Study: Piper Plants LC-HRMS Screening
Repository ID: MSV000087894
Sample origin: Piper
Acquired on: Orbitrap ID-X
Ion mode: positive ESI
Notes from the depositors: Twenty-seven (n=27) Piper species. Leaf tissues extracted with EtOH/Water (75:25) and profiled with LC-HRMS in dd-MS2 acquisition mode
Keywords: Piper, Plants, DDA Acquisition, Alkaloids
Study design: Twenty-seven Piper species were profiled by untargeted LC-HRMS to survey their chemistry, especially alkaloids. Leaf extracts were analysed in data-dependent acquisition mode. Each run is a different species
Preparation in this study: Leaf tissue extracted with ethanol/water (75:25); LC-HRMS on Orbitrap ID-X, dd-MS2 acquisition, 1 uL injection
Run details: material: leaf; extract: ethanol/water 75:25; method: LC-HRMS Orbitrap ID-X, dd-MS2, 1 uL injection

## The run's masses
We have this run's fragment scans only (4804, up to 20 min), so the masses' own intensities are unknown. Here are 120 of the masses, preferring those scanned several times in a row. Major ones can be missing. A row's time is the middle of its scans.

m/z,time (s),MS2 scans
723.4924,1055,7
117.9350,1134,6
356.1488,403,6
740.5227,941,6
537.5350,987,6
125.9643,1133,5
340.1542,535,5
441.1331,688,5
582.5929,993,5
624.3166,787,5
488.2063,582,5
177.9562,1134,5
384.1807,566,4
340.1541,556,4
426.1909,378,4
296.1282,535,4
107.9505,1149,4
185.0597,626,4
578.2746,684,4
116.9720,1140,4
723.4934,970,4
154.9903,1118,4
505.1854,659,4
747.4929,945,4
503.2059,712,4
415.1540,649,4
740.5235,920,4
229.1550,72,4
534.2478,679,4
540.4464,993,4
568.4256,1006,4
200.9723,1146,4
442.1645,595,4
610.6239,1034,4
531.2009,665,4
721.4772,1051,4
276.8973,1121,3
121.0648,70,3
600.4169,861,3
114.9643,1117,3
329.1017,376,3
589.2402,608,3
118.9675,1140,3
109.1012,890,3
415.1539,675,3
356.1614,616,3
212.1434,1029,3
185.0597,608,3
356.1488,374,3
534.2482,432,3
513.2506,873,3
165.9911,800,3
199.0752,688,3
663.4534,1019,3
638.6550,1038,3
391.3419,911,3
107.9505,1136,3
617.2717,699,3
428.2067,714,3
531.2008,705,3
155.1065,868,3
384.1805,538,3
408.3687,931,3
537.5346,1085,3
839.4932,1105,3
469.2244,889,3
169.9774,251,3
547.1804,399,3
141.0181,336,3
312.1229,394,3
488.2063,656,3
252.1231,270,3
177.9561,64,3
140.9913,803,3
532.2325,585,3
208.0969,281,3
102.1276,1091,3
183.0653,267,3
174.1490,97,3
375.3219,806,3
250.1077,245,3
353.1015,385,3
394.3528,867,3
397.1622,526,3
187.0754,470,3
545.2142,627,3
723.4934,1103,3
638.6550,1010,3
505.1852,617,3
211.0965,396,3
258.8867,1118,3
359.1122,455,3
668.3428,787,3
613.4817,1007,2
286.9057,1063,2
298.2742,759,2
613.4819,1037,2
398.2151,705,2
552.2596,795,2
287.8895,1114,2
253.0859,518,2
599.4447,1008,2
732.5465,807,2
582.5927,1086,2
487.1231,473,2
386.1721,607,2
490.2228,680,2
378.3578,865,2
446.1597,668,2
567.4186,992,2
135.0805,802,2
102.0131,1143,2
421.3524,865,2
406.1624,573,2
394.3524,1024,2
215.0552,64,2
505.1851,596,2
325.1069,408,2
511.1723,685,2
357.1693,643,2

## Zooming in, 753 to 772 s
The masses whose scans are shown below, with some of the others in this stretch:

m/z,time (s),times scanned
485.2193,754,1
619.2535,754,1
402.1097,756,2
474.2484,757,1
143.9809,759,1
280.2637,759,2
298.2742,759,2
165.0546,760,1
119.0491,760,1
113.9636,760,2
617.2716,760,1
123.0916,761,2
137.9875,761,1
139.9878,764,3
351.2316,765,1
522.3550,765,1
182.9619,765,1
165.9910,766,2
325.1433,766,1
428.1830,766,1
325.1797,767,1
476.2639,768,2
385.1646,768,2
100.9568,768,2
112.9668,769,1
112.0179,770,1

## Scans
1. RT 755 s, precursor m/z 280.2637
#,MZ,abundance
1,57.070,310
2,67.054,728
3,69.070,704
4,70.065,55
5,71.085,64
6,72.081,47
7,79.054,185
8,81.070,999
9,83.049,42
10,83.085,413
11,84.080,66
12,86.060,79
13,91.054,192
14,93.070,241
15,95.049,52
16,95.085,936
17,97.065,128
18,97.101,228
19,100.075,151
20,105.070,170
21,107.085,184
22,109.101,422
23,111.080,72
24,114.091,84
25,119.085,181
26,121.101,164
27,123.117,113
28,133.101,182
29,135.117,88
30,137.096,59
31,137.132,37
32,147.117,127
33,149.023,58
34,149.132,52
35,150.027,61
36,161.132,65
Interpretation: Ion formula C18H34NO+; adduct and structure open. Confidence 1.00. Class: Fatty Acyls.
Annotated peaks: 57.070 C4H9+ | 67.054 C5H7+ | 69.070 C5H9+ | 70.065 C4H8N+ | 71.085 C5H11+ | 72.081 C4H10N+ | 79.054 C6H7+ | 81.070 C6H9+ | 83.049 C5H7O+ | 83.085 C6H11+ | 84.080 C5H10N+ | 86.060 C4H8NO+ | 91.054 C7H7+ | 93.070 C7H9+ | 95.049 C6H7O+ | 95.085 C7H11+ | 97.065 C6H9O+ | 97.101 C7H13+ | 100.075 C5H10NO+ | 105.070 C8H9+ | 107.085 C8H11+ | 109.101 C8H13+ | 111.080 C7H11O+ | 114.091 C6H12NO+ | 119.085 C9H11+ | 121.101 C9H13+ | 123.117 C9H15+ | 133.101 C10H13+ | 135.117 C10H15+ | 137.096 C9H13O+ | 147.117 C11H15+ | 149.132 C11H17+

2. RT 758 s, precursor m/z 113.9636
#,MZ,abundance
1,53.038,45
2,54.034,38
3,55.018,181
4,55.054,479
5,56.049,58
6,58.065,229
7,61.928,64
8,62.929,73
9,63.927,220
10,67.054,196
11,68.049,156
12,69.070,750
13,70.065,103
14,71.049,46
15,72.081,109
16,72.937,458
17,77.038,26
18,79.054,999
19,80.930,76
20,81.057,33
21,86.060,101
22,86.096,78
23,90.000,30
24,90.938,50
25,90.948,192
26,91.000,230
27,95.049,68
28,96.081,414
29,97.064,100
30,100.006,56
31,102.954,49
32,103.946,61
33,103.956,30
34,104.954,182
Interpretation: Unassigned.

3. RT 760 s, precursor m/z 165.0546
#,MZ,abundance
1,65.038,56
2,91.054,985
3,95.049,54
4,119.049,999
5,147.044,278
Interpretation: Ion formula C9H9O3+; adduct and structure open. Confidence 1.00. Class: Cinnamic acids and derivatives.
Annotated peaks: 65.038 C5H5+ | 91.054 C7H7+ (loss of C2H2O3) | 95.049 C6H7O+ (loss of C3H2O2) | 119.049 C8H7O+ (loss of CH2O2) | 147.044 C9H7O2+ (loss of H2O)

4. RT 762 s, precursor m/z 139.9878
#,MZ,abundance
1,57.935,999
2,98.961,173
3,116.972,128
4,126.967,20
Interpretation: Likely inorganic or metal-containing ion. Confidence 0.80.

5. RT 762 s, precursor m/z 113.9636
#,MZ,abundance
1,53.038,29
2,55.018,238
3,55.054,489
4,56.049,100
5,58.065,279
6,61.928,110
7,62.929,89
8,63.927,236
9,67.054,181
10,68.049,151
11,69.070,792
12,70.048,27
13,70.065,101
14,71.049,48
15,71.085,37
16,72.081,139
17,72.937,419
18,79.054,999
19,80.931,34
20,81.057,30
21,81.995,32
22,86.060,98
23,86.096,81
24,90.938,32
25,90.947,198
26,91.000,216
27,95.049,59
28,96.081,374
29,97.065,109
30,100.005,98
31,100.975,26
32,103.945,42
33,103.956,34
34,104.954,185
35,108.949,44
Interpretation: Not annotated.

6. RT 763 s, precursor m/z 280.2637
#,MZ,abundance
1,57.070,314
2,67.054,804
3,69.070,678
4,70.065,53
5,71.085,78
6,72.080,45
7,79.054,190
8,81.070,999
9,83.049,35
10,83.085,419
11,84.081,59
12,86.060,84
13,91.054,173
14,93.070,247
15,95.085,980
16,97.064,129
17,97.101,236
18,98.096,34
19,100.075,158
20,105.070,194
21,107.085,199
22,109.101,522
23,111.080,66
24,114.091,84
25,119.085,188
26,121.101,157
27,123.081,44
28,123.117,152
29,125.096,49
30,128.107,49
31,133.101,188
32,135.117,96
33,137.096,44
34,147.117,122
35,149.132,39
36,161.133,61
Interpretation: Ion formula C18H34NO+; adduct and structure open. Confidence 1.00. Class: Fatty Acyls.
Annotated peaks: 57.070 C4H9+ | 67.054 C5H7+ | 69.070 C5H9+ | 70.065 C4H8N+ | 71.085 C5H11+ | 72.080 C4H10N+ | 79.054 C6H7+ | 81.070 C6H9+ | 83.085 C6H11+ | 84.081 C5H10N+ | 86.060 C4H8NO+ | 91.054 C7H7+ | 93.070 C7H9+ | 95.085 C7H11+ | 97.064 C6H9O+ | 97.101 C7H13+ | 100.075 C5H10NO+ | 105.070 C8H9+ | 107.085 C8H11+ | 109.101 C8H13+ | 111.080 C7H11O+ | 114.091 C6H12NO+ | 119.085 C9H11+ | 121.101 C9H13+ | 123.081 C8H11O+ | 123.117 C9H15+ | 125.096 C8H13O+ | 128.107 C7H14NO+ | 133.101 C10H13+ | 135.117 C10H15+ | 137.096 C9H13O+ | 147.117 C11H15+

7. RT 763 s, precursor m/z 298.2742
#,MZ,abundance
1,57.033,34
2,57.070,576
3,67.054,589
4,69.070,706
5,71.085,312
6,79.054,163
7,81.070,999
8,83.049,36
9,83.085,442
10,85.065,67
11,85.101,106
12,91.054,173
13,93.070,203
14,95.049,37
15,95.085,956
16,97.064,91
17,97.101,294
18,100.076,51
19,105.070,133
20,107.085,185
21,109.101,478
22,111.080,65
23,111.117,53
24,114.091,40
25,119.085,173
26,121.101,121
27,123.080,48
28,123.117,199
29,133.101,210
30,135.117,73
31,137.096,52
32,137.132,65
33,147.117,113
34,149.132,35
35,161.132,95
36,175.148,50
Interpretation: Ion formula C18H36NO2+; adduct and structure open. Confidence 1.00.
Annotated peaks: 57.070 C4H9+ | 67.054 C5H7+ | 69.070 C5H9+ | 71.085 C5H11+ | 79.054 C6H7+ | 81.070 C6H9+ | 83.085 C6H11+ | 85.065 C5H9O+ | 85.101 C6H13+ | 91.054 C7H7+ | 93.070 C7H9+ | 95.085 C7H11+ | 97.064 C6H9O+ | 97.101 C7H13+ | 100.076 C5H10NO+ | 105.070 C8H9+ | 107.085 C8H11+ | 109.101 C8H13+ | 111.080 C7H11O+ | 111.117 C8H15+ | 119.085 C9H11+ | 121.101 C9H13+ | 123.080 C8H11O+ | 123.117 C9H15+ | 133.101 C10H13+ | 135.117 C10H15+ | 137.096 C9H13O+ | 137.132 C10H17+ | 147.117 C11H15+ | 161.132 C12H17+

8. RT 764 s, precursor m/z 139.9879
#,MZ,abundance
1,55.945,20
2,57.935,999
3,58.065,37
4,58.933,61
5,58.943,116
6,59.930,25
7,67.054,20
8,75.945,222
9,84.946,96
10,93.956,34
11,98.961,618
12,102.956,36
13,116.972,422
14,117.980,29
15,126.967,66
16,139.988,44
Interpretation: Likely inorganic or metal-containing ion. Confidence 0.80.

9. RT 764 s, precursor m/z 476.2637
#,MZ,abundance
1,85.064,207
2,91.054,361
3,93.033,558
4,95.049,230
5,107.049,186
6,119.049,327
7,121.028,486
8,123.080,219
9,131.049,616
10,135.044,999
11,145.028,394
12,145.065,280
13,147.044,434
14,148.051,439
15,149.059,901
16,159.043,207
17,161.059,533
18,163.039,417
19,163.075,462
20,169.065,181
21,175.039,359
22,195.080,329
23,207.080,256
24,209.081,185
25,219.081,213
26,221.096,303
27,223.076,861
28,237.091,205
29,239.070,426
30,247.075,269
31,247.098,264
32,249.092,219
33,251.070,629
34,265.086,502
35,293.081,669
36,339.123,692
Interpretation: Likely formula C26H34O7 ([M+NH4]+, ion C26H38NO7+). Confidence 0.79.
Annotated peaks: 85.064 C5H9O+ | 91.054 C7H7+ | 93.033 C6H5O+ | 95.049 C6H7O+ | 107.049 C7H7O+ | 119.049 C8H7O+ | 121.028 C7H5O2+ | 123.080 C8H11O+ | 131.049 C9H7O+ | 135.044 C8H7O2+ | 145.028 C9H5O2+ | 145.065 C10H9O+ | 147.044 C9H7O2+ | 148.051 C9H8O2+• | 149.059 C9H9O2+ | 159.043 C10H7O2+ | 161.059 C10H9O2+ | 163.039 C9H7O3+ | 163.075 C10H11O2+ | 169.065 C12H9O+ | 175.039 C10H7O3+ | 195.080 C14H11O+ | 207.080 C15H11O+ | 209.081 C11H13O4+ | 221.096 C16H13O+ | 223.076 C15H11O2+ | 237.091 C16H13O2+ | 239.070 C15H11O3+ | 247.075 C17H11O2+ | 251.070 C16H11O3+

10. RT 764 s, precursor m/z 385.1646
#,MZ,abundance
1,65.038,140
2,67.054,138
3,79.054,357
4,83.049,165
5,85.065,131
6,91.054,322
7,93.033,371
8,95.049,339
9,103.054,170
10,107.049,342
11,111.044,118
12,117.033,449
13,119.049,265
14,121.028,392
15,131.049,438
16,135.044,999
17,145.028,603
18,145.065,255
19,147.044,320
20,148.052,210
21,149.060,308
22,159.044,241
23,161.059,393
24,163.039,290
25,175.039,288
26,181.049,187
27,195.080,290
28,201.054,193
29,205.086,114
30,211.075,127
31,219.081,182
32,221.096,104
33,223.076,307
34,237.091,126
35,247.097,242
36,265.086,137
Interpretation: Ion formula C22H25O6+; adduct and structure open. Confidence 0.97.
Annotated peaks: 65.038 C5H5+ | 67.054 C5H7+ | 79.054 C6H7+ | 83.049 C5H7O+ | 85.065 C5H9O+ | 91.054 C7H7+ | 93.033 C6H5O+ | 95.049 C6H7O+ | 103.054 C8H7+ | 107.049 C7H7O+ | 111.044 C6H7O2+ | 117.033 C8H5O+ | 119.049 C8H7O+ | 121.028 C7H5O2+ | 131.049 C9H7O+ | 135.044 C8H7O2+ | 145.028 C9H5O2+ | 145.065 C10H9O+ | 147.044 C9H7O2+ | 148.052 C9H8O2+• | 149.060 C9H9O2+ | 159.044 C10H7O2+ | 161.059 C10H9O2+ | 163.039 C9H7O3+ | 175.039 C10H7O3+ | 181.049 C9H9O4+ | 195.080 C14H11O+ | 201.054 C12H9O3+ | 205.086 C12H13O3+ | 211.075 C14H11O2+ | 219.081 C16H11O+ | 221.096 C16H13O+ | 223.076 C15H11O2+ | 237.091 C16H13O2+ | 265.086 C17H13O3+

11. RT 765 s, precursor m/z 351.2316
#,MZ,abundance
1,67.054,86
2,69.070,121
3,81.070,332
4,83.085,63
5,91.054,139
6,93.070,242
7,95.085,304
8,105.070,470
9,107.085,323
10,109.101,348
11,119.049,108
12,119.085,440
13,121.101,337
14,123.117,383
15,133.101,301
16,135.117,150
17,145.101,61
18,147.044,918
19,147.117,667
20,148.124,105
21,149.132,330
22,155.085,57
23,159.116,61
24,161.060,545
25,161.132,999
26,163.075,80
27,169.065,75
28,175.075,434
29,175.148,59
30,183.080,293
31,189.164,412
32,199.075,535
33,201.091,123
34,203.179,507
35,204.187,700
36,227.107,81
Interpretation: Best ion formula, uncertain: C24H31O2+. Confidence 0.76.
Annotated peaks: 67.054 C5H7+ | 69.070 C5H9+ | 81.070 C6H9+ | 83.085 C6H11+ | 91.054 C7H7+ | 93.070 C7H9+ | 95.085 C7H11+ | 105.070 C8H9+ | 107.085 C8H11+ | 109.101 C8H13+ | 119.049 C8H7O+ | 119.085 C9H11+ | 121.101 C9H13+ | 123.117 C9H15+ | 133.101 C10H13+ | 135.117 C10H15+ | 145.101 C11H13+ | 147.044 C9H7O2+ | 147.117 C11H15+ | 148.124 C11H16+• | 149.132 C11H17+ | 155.085 C12H11+ | 159.116 C12H15+ | 161.060 C10H9O2+ | 161.132 C12H17+ | 163.075 C10H11O2+ | 169.065 C12H9O+ | 175.075 C11H11O2+ | 175.148 C13H19+ | 183.080 C13H11O+ | 189.164 C14H21+ | 199.075 C13H11O2+ | 201.091 C13H13O2+ | 203.179 C15H23+ | 204.187 C15H24+• | 227.107 C15H15O2+

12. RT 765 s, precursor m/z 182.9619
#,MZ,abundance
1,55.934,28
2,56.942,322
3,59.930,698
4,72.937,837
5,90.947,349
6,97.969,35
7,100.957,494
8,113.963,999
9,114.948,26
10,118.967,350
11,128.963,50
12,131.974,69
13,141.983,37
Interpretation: Likely inorganic or metal-containing ion. Confidence 0.80.

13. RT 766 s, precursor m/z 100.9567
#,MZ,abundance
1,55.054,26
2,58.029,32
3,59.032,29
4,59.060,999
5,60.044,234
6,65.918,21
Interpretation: No confident match or formula.

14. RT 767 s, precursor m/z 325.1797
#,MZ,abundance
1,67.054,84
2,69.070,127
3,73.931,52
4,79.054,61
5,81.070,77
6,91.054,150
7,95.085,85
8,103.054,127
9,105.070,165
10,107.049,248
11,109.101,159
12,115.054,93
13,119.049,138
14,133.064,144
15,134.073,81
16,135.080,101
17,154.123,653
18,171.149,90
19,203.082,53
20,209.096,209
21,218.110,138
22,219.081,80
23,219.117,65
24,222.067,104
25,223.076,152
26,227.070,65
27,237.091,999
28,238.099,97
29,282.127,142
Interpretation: Best ion formula, uncertain: C21H25O3+. Confidence 0.82.
Annotated peaks: 67.054 C5H7+ | 69.070 C5H9+ | 79.054 C6H7+ | 81.070 C6H9+ | 91.054 C7H7+ | 95.085 C7H11+ | 103.054 C8H7+ | 105.070 C8H9+ | 107.049 C7H7O+ | 109.101 C8H13+ | 115.054 C9H7+ | 119.049 C8H7O+ | 133.064 C9H9O+ | 135.080 C9H11O+ | 209.096 C15H13O+ | 222.067 C15H10O2+• | 227.070 C14H11O3+ (loss of C7H14) | 237.091 C16H13O2+ (loss of C5H12O)

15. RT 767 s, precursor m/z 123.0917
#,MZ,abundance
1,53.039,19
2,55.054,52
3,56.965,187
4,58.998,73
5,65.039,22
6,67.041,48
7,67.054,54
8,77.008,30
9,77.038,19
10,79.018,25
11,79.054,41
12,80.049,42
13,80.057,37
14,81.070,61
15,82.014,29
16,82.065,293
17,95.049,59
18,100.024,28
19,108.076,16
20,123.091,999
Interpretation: By mass alone: 82.065 C5H8N+, 81.070 C6H9+, 80.049 C5H6N+, 79.054 C6H7+, 77.038 C6H5+, 67.054 C5H7+, 65.039 C5H5+, 55.054 C4H7+, 53.039 C4H5+.

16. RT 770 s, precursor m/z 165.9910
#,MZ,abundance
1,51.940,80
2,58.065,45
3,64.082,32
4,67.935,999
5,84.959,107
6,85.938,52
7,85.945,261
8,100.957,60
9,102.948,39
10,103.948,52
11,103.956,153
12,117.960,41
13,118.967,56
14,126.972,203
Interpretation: Likely inorganic or metal-containing ion. Confidence 0.80.

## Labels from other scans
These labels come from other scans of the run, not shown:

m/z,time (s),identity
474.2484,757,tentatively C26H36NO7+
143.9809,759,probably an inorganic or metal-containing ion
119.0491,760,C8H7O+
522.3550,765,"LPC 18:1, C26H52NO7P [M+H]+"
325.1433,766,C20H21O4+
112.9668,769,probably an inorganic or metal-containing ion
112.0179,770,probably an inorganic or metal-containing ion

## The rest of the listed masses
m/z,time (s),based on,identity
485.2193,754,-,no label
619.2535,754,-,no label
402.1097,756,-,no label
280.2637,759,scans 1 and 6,C18H34NO+
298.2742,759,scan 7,C18H36NO2+
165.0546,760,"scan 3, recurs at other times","C9H9O3+ (perhaps background, or a peak's tail)"
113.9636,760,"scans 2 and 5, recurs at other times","no label (perhaps background, or a peak's tail)"
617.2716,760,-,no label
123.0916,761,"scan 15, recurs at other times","no label (perhaps background, or a peak's tail)"
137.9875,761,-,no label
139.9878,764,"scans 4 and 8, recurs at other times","probably an inorganic or metal-containing ion (perhaps background, or a peak's tail)"
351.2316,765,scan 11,tentatively C24H31O2+
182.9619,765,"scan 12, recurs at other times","probably an inorganic or metal-containing ion (perhaps background, or a peak's tail)"
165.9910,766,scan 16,probably an inorganic or metal-containing ion
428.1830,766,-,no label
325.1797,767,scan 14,tentatively C21H25O3+
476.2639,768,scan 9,probably C26H34O7 [M+NH4]+
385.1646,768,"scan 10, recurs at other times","C22H25O6+ (perhaps background, or a peak's tail)"
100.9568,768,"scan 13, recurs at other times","no label (perhaps background, or a peak's tail)"